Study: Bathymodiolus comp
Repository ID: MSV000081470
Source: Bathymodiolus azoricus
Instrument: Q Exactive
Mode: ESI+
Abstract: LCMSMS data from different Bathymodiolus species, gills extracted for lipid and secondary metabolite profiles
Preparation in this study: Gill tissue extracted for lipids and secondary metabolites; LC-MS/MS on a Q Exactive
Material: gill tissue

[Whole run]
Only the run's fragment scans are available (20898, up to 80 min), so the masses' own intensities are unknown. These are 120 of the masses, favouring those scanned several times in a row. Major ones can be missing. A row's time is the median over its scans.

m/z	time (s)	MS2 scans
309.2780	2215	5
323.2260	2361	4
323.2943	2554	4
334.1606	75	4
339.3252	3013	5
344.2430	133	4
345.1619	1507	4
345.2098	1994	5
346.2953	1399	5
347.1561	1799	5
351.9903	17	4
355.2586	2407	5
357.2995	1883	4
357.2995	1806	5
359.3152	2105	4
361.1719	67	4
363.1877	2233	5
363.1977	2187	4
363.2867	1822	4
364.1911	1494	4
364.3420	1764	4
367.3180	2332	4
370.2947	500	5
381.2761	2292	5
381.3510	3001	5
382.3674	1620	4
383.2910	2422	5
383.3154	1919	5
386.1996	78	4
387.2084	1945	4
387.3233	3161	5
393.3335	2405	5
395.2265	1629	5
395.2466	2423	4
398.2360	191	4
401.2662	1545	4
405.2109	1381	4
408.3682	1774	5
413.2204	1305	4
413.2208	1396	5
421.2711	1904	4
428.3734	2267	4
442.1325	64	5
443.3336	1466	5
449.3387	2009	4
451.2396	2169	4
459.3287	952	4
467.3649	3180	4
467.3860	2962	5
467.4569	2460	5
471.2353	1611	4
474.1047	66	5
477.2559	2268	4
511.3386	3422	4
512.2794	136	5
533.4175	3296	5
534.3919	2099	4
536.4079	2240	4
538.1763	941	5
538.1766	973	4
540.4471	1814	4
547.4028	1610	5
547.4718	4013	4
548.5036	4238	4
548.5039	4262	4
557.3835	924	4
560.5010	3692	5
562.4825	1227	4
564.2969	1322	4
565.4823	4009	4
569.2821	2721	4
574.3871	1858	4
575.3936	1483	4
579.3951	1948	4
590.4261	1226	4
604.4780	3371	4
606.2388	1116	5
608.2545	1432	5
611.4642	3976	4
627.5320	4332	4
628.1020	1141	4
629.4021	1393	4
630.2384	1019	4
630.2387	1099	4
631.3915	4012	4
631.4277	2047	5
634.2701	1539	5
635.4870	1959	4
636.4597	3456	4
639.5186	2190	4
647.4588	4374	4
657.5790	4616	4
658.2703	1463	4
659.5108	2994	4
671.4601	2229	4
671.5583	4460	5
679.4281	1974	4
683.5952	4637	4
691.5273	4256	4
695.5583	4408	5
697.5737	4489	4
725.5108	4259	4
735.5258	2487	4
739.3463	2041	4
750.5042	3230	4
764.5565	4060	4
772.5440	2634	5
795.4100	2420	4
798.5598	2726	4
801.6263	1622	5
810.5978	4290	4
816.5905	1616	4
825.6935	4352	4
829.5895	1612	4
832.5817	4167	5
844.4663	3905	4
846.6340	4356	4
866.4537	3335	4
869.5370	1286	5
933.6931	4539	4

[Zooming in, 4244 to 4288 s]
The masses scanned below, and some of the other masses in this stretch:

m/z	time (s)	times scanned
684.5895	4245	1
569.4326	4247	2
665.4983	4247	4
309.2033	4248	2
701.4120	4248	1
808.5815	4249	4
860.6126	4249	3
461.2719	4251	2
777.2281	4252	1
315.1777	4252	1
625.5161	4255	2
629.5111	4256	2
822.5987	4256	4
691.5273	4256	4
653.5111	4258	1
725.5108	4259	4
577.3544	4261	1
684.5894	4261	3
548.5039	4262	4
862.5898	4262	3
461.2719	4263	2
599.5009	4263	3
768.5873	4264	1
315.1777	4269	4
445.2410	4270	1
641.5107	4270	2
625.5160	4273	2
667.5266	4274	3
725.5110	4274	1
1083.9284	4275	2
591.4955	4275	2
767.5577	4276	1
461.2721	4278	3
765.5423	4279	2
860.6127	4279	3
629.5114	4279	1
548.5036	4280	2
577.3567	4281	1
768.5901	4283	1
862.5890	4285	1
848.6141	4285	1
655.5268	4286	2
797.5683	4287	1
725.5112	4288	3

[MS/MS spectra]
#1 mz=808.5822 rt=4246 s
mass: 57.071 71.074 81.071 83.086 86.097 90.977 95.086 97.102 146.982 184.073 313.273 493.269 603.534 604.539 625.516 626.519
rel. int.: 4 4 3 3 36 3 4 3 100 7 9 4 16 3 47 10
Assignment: Best ion formula, uncertain: C44H84NNaO8P+. Estimated probability 0.77. Likely class: Glycerophospholipids.
Fragment ions: 493.269 C25H43NaO6P+; 313.273 C19H37O3+; 146.982 C2H5NaO4P+; 95.086 C7H11+; 86.097 C5H12N+

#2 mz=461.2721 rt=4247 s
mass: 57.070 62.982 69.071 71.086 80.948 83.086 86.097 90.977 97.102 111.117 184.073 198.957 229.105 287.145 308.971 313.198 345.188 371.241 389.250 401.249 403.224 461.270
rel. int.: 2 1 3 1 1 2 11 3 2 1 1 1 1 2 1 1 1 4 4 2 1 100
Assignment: Low-mass fragments fit 111.117 C8H15+, 97.102 C7H13+, 86.097 C5H12N+, 83.086 C6H11+, 69.071 C5H9+, 57.070 C4H9+. No confident formula. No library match.

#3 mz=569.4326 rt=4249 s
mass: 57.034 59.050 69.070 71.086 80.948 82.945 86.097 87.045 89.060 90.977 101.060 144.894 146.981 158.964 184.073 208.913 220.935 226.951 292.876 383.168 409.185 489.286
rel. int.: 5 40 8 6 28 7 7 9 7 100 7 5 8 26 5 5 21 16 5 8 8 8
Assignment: The ion is C35H62KO3+. This ion alone may not settle the call.

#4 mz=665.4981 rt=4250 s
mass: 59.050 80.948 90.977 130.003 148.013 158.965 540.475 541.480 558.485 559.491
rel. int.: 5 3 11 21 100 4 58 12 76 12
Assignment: Likely formula C36H71N2O5P ([M+Na]+, ion C36H71N2NaO5P+). This ion alone may not settle the call. Estimated probability 0.81.
Fragment ions: 540.475 C34H63NNaO2+; 148.013 C2H8NNaO3P+; 59.050 C3H7O+

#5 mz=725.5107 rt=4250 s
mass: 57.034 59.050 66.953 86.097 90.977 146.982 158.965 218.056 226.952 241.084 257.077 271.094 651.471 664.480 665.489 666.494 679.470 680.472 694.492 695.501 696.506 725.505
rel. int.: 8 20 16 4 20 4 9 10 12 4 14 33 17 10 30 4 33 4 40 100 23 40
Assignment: Losses from the precursor: CH2O to 695.501, C2H6O to 679.470. Low-mass fragments fit 59.050 C3H7O+, 57.034 C3H5O+. No confident formula. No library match.

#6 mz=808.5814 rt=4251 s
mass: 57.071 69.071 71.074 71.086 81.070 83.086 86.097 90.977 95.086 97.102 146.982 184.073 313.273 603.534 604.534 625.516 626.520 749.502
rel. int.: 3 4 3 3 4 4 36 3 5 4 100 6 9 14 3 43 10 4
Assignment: Likely formula C44H84NO8P ([M+Na]+, ion C44H84NNaO8P+). Estimated probability 0.81. Likely class: Glycerophospholipids.
Fragment ions: 625.516 C39H70NaO4+; 313.273 C19H37O3+; 146.982 C2H5NaO4P+; 95.086 C7H11+; 86.097 C5H12N+

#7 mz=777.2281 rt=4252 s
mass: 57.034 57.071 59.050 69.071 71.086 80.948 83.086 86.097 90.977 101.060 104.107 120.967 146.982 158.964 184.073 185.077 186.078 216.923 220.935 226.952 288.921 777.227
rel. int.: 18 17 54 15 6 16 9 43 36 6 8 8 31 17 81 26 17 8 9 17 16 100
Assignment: Low-mass fragments fit 104.107 C5H14NO+, 101.060 C5H9O2+, 86.097 C5H12N+, 83.086 C6H11+, 71.086 C5H11+, 69.071 C5H9+, 59.050 C3H7O+, 57.071 C4H9+, 57.034 C3H5O+. No confident formula. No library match.

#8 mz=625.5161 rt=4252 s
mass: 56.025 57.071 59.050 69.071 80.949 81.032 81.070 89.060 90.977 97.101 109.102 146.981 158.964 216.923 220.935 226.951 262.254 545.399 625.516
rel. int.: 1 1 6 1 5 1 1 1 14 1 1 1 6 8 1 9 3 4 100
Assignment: Likely inorganic or metal-containing ion. Estimated probability 0.80.

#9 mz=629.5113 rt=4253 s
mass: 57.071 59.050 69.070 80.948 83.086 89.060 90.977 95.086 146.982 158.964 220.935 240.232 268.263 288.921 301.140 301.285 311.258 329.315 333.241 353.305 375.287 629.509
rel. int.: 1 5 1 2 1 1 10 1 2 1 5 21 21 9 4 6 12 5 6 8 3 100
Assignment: Low-mass fragments fit 95.086 C7H11+, 89.060 C4H9O2+, 83.086 C6H11+, 69.070 C5H9+, 57.071 C4H9+. Candidate ion formulas, none certain: C35H69N2O7+, score 0.13. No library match.

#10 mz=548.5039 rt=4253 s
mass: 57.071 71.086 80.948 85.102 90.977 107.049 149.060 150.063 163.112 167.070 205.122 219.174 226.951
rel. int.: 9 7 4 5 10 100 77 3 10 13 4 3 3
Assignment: [M+NH4]+ of C35H62O3; probably Irganox 1076, CCCCCCCCCCCCCCCCCCOC(=O)CCc1cc(C(C)(C)C)c(O)c(C(C)(C)C)c1 or a near isomer. Estimated probability 0.83. Likely class: Fatty Acyls.
Fragment ions: 167.070 C9H11O3+; 163.112 C11H15O+; 149.060 C9H9O2+; 107.049 C7H7O+; 85.102 C6H13+; 71.086 C5H11+; 57.071 C4H9+

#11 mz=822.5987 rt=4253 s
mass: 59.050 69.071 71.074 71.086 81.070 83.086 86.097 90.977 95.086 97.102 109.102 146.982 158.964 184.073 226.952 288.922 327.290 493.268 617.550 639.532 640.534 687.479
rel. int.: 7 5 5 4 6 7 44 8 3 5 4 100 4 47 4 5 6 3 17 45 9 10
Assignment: Likely formula C45H86NO8P ([M+Na]+, ion C45H86NNaO8P+). Estimated probability 0.82. Likely class: Glycerophospholipids. This scan alone may not settle the call.
Fragment ions: 327.290 C20H39O3+; 146.982 C2H5NaO4P+; 97.102 C7H13+; 86.097 C5H12N+; 83.086 C6H11+; 81.070 C6H9+; 71.086 C5H11+; 69.071 C5H9+; 59.050 C3H7O+

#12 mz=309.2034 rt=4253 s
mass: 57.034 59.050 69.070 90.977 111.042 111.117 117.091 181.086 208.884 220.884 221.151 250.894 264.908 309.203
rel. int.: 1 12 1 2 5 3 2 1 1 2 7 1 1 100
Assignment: [M+Na]+ of C16H30O4; best candidate, uncertain: 2,2,4-Trimethyl-1,3-pentadienol diisobutyrate, CC(C)C(=O)OCC(C)(C)C(OC(=O)C(C)C)C(C)C. Estimated probability 0.67. Likely class: Carboxylic acids and derivatives.
Fragment ions: 309.203 precursor; 117.091 C6H13O2+; 111.117 C8H15+; 111.042 C4H8NaO2+; 69.070 C5H9+; 59.050 C3H7O+; 57.034 C3H5O+
Structure candidates for C16H30O4 [M+Na]+, most likely first: 0.67 2,2,4-Trimethyl-1,3-pentadienol diisobutyrate, CC(C)C(=O)OCC(C)(C)C(OC(=O)C(C)C)C(C)C; 0.06 (3-butanoyloxy-2,2,4-trimethylpentyl) butanoate, CCCC(=O)OCC(C)(C)C(OC(=O)CCC)C(C)C; 0.06 2,4,4-trimethylpentane-1,3-diyl bis(2-methylpropanoate), CC(C)C(=O)OCC(C)C(OC(=O)C(C)C)C(C)(C)C; 0.21 other

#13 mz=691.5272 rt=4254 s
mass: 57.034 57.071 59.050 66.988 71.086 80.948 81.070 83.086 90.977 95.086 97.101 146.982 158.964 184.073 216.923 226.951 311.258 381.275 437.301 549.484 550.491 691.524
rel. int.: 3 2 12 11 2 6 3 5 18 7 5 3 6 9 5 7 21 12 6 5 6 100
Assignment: Low-mass fragments fit 97.101 C7H13+, 95.086 C7H11+, 83.086 C6H11+, 81.070 C6H9+, 71.086 C5H11+, 59.050 C3H7O+, 57.071 C4H9+, 57.034 C3H5O+. No confident formula. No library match.

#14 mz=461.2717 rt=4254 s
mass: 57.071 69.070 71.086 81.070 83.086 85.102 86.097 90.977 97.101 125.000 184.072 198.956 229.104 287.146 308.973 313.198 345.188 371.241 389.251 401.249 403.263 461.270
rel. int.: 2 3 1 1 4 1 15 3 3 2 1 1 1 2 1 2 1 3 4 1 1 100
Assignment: Low-mass fragments fit 97.101 C7H13+, 86.097 C5H12N+, 83.086 C6H11+, 71.086 C5H11+, 69.070 C5H9+, 57.071 C4H9+. No confident formula. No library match.

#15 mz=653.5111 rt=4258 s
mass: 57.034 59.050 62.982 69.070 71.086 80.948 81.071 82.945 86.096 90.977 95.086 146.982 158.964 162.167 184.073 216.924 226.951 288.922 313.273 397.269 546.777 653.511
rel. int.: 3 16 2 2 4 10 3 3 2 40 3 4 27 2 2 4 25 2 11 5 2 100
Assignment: Likely inorganic or metal-containing ion. Estimated probability 0.80.

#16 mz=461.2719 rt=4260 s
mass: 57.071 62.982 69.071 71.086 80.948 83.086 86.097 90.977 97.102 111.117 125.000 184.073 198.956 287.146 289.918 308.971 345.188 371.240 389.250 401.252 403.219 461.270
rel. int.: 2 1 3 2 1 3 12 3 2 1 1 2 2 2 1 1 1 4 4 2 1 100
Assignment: Losses from the precursor: C2H4O2 to 401.252. Low-mass fragments fit 111.117 C8H15+, 97.102 C7H13+, 86.097 C5H12N+, 83.086 C6H11+, 71.086 C5H11+, 69.071 C5H9+, 57.071 C4H9+. No confident formula. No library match.

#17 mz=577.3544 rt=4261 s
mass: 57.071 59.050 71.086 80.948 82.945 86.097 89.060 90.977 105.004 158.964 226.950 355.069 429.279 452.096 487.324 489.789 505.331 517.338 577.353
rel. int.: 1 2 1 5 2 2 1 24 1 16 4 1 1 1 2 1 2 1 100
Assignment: Low-mass fragments fit 86.097 C5H12N+, 59.050 C3H7O+. No confident formula. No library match.

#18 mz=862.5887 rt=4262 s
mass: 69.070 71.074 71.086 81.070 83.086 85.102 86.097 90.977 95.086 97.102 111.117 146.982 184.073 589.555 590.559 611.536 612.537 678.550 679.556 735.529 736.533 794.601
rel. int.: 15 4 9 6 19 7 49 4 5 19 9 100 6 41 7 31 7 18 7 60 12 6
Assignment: Low-mass fragments fit 111.117 C8H15+, 97.102 C7H13+, 95.086 C7H11+, 86.097 C5H12N+, 85.102 C6H13+, 83.086 C6H11+, 81.070 C6H9+, 71.086 C5H11+, 69.070 C5H9+. No confident formula. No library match.

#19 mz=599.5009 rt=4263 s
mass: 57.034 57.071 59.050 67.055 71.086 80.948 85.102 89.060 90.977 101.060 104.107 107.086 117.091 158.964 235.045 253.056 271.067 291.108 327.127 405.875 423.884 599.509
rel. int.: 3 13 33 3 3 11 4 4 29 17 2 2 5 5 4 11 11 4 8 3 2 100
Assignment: Low-mass fragments fit 117.091 C6H13O2+, 107.086 C8H11+, 104.107 C5H14NO+, 101.060 C5H9O2+, 89.060 C4H9O2+, 85.102 C6H13+, 71.086 C5H11+, 67.055 C5H7+, 59.050 C3H7O+, 57.071 C4H9+, 57.034 C3H5O+. No confident formula. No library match.

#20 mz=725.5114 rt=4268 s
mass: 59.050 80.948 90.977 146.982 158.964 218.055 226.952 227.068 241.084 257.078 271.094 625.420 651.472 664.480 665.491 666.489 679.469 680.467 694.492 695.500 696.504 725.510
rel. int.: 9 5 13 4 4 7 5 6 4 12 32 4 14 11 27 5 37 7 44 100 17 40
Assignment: Losses from the precursor: C2H4O2 to 665.491. Low-mass fragments fit 59.050 C3H7O+. No confident formula. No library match.

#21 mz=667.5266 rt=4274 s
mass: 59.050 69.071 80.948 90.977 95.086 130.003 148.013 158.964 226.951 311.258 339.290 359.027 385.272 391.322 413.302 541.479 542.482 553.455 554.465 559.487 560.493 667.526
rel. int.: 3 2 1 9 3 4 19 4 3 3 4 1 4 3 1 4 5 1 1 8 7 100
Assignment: Best ion formula, uncertain: C41H72NaO5+.
Fragment ions: 667.526 precursor; 560.493 C38H65NaO+•; 541.479 C40H61+; 413.302 C25H42NaO3+; 391.322 C25H43O3+; 385.272 C23H38NaO3+; 339.290 C21H39O3+; 311.258 C19H35O3+; 148.013 C6H5NaO3+•; 95.086 C7H11+; 69.071 C5H9+; 59.050 C3H7O+

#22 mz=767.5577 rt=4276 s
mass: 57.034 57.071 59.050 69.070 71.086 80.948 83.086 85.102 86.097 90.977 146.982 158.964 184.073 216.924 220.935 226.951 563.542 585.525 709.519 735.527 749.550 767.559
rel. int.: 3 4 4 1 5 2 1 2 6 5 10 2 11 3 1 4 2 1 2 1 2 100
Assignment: Losses from the precursor: H2O to 749.550. Low-mass fragments fit 86.097 C5H12N+, 85.102 C6H13+, 83.086 C6H11+, 71.086 C5H11+, 69.070 C5H9+, 59.050 C3H7O+, 57.071 C4H9+, 57.034 C3H5O+. No confident formula. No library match.

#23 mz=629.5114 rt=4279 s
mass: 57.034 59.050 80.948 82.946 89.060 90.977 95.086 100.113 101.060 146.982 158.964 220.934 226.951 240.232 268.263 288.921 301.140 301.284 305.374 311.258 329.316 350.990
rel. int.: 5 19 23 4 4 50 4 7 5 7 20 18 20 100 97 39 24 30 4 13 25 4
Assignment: Low-mass fragments fit 101.060 C5H9O2+, 100.113 C6H14N+, 59.050 C3H7O+. No confident formula. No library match.

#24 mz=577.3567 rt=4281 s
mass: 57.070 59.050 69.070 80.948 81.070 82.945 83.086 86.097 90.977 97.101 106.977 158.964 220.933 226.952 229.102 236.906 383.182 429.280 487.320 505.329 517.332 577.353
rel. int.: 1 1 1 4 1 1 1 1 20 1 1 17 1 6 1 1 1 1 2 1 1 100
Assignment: Low-mass fragments fit 86.097 C5H12N+, 57.070 C4H9+. No confident formula. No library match.

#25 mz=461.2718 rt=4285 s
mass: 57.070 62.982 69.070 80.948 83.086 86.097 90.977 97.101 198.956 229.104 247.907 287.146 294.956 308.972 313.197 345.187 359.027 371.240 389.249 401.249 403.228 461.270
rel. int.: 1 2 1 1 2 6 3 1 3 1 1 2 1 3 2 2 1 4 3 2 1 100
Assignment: Low-mass fragments fit 97.101 C7H13+, 86.097 C5H12N+, 83.086 C6H11+, 69.070 C5H9+, 57.070 C4H9+. No confident formula. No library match.

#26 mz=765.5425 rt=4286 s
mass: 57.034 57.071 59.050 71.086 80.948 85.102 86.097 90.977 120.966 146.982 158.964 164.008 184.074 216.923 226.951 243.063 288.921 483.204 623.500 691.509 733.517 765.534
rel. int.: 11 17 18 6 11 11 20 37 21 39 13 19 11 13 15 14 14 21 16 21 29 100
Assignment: Losses from the precursor: CH4O to 733.517. Low-mass fragments fit 86.097 C5H12N+, 85.102 C6H13+, 71.086 C5H11+, 59.050 C3H7O+, 57.071 C4H9+, 57.034 C3H5O+. No confident formula. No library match.

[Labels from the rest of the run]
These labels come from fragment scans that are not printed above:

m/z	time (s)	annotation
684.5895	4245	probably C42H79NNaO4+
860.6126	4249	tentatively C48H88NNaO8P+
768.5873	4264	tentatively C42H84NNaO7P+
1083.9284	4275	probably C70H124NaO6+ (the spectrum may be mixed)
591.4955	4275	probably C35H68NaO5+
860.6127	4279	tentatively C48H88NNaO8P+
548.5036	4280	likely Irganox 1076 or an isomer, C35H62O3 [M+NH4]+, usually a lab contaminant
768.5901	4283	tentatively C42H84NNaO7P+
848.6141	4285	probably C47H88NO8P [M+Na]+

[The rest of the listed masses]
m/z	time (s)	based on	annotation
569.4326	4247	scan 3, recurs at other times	probably C35H62KO3+ (perhaps background, or a peak's tail)
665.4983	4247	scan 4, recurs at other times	probably C36H71N2O5P [M+Na]+ (perhaps background, or a peak's tail)
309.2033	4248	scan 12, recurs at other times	tentatively 2,2,4-Trimethyl-1,3-pentadienol diisobutyrate, C16H30O4 [M+Na]+, usually a lab contaminant (perhaps background, or a peak's tail)
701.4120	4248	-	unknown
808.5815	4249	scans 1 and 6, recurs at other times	probably C44H84NO8P [M+Na]+ (perhaps background, or a peak's tail)
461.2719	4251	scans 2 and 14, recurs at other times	unknown (perhaps background, or a peak's tail)
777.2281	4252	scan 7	unknown
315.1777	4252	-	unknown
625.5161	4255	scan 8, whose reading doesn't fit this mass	unknown
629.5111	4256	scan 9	unknown
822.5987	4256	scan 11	probably C45H86NO8P [M+Na]+
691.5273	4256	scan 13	unknown
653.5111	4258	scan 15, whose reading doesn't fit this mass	unknown
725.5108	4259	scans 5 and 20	unknown
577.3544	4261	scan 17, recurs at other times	unknown (perhaps background, or a peak's tail)
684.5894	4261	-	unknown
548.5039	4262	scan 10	likely Irganox 1076 or an isomer, C35H62O3 [M+NH4]+, usually a lab contaminant
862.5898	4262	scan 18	unknown
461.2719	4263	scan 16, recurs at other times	unknown (perhaps background, or a peak's tail)
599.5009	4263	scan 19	unknown
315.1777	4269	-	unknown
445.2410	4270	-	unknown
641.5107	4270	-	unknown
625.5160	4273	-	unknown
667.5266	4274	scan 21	tentatively C41H72NaO5+
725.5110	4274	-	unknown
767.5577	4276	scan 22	unknown
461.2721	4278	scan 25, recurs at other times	unknown (perhaps background, or a peak's tail)
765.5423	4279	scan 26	unknown
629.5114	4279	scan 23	unknown
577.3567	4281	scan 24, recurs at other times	unknown (perhaps background, or a peak's tail)
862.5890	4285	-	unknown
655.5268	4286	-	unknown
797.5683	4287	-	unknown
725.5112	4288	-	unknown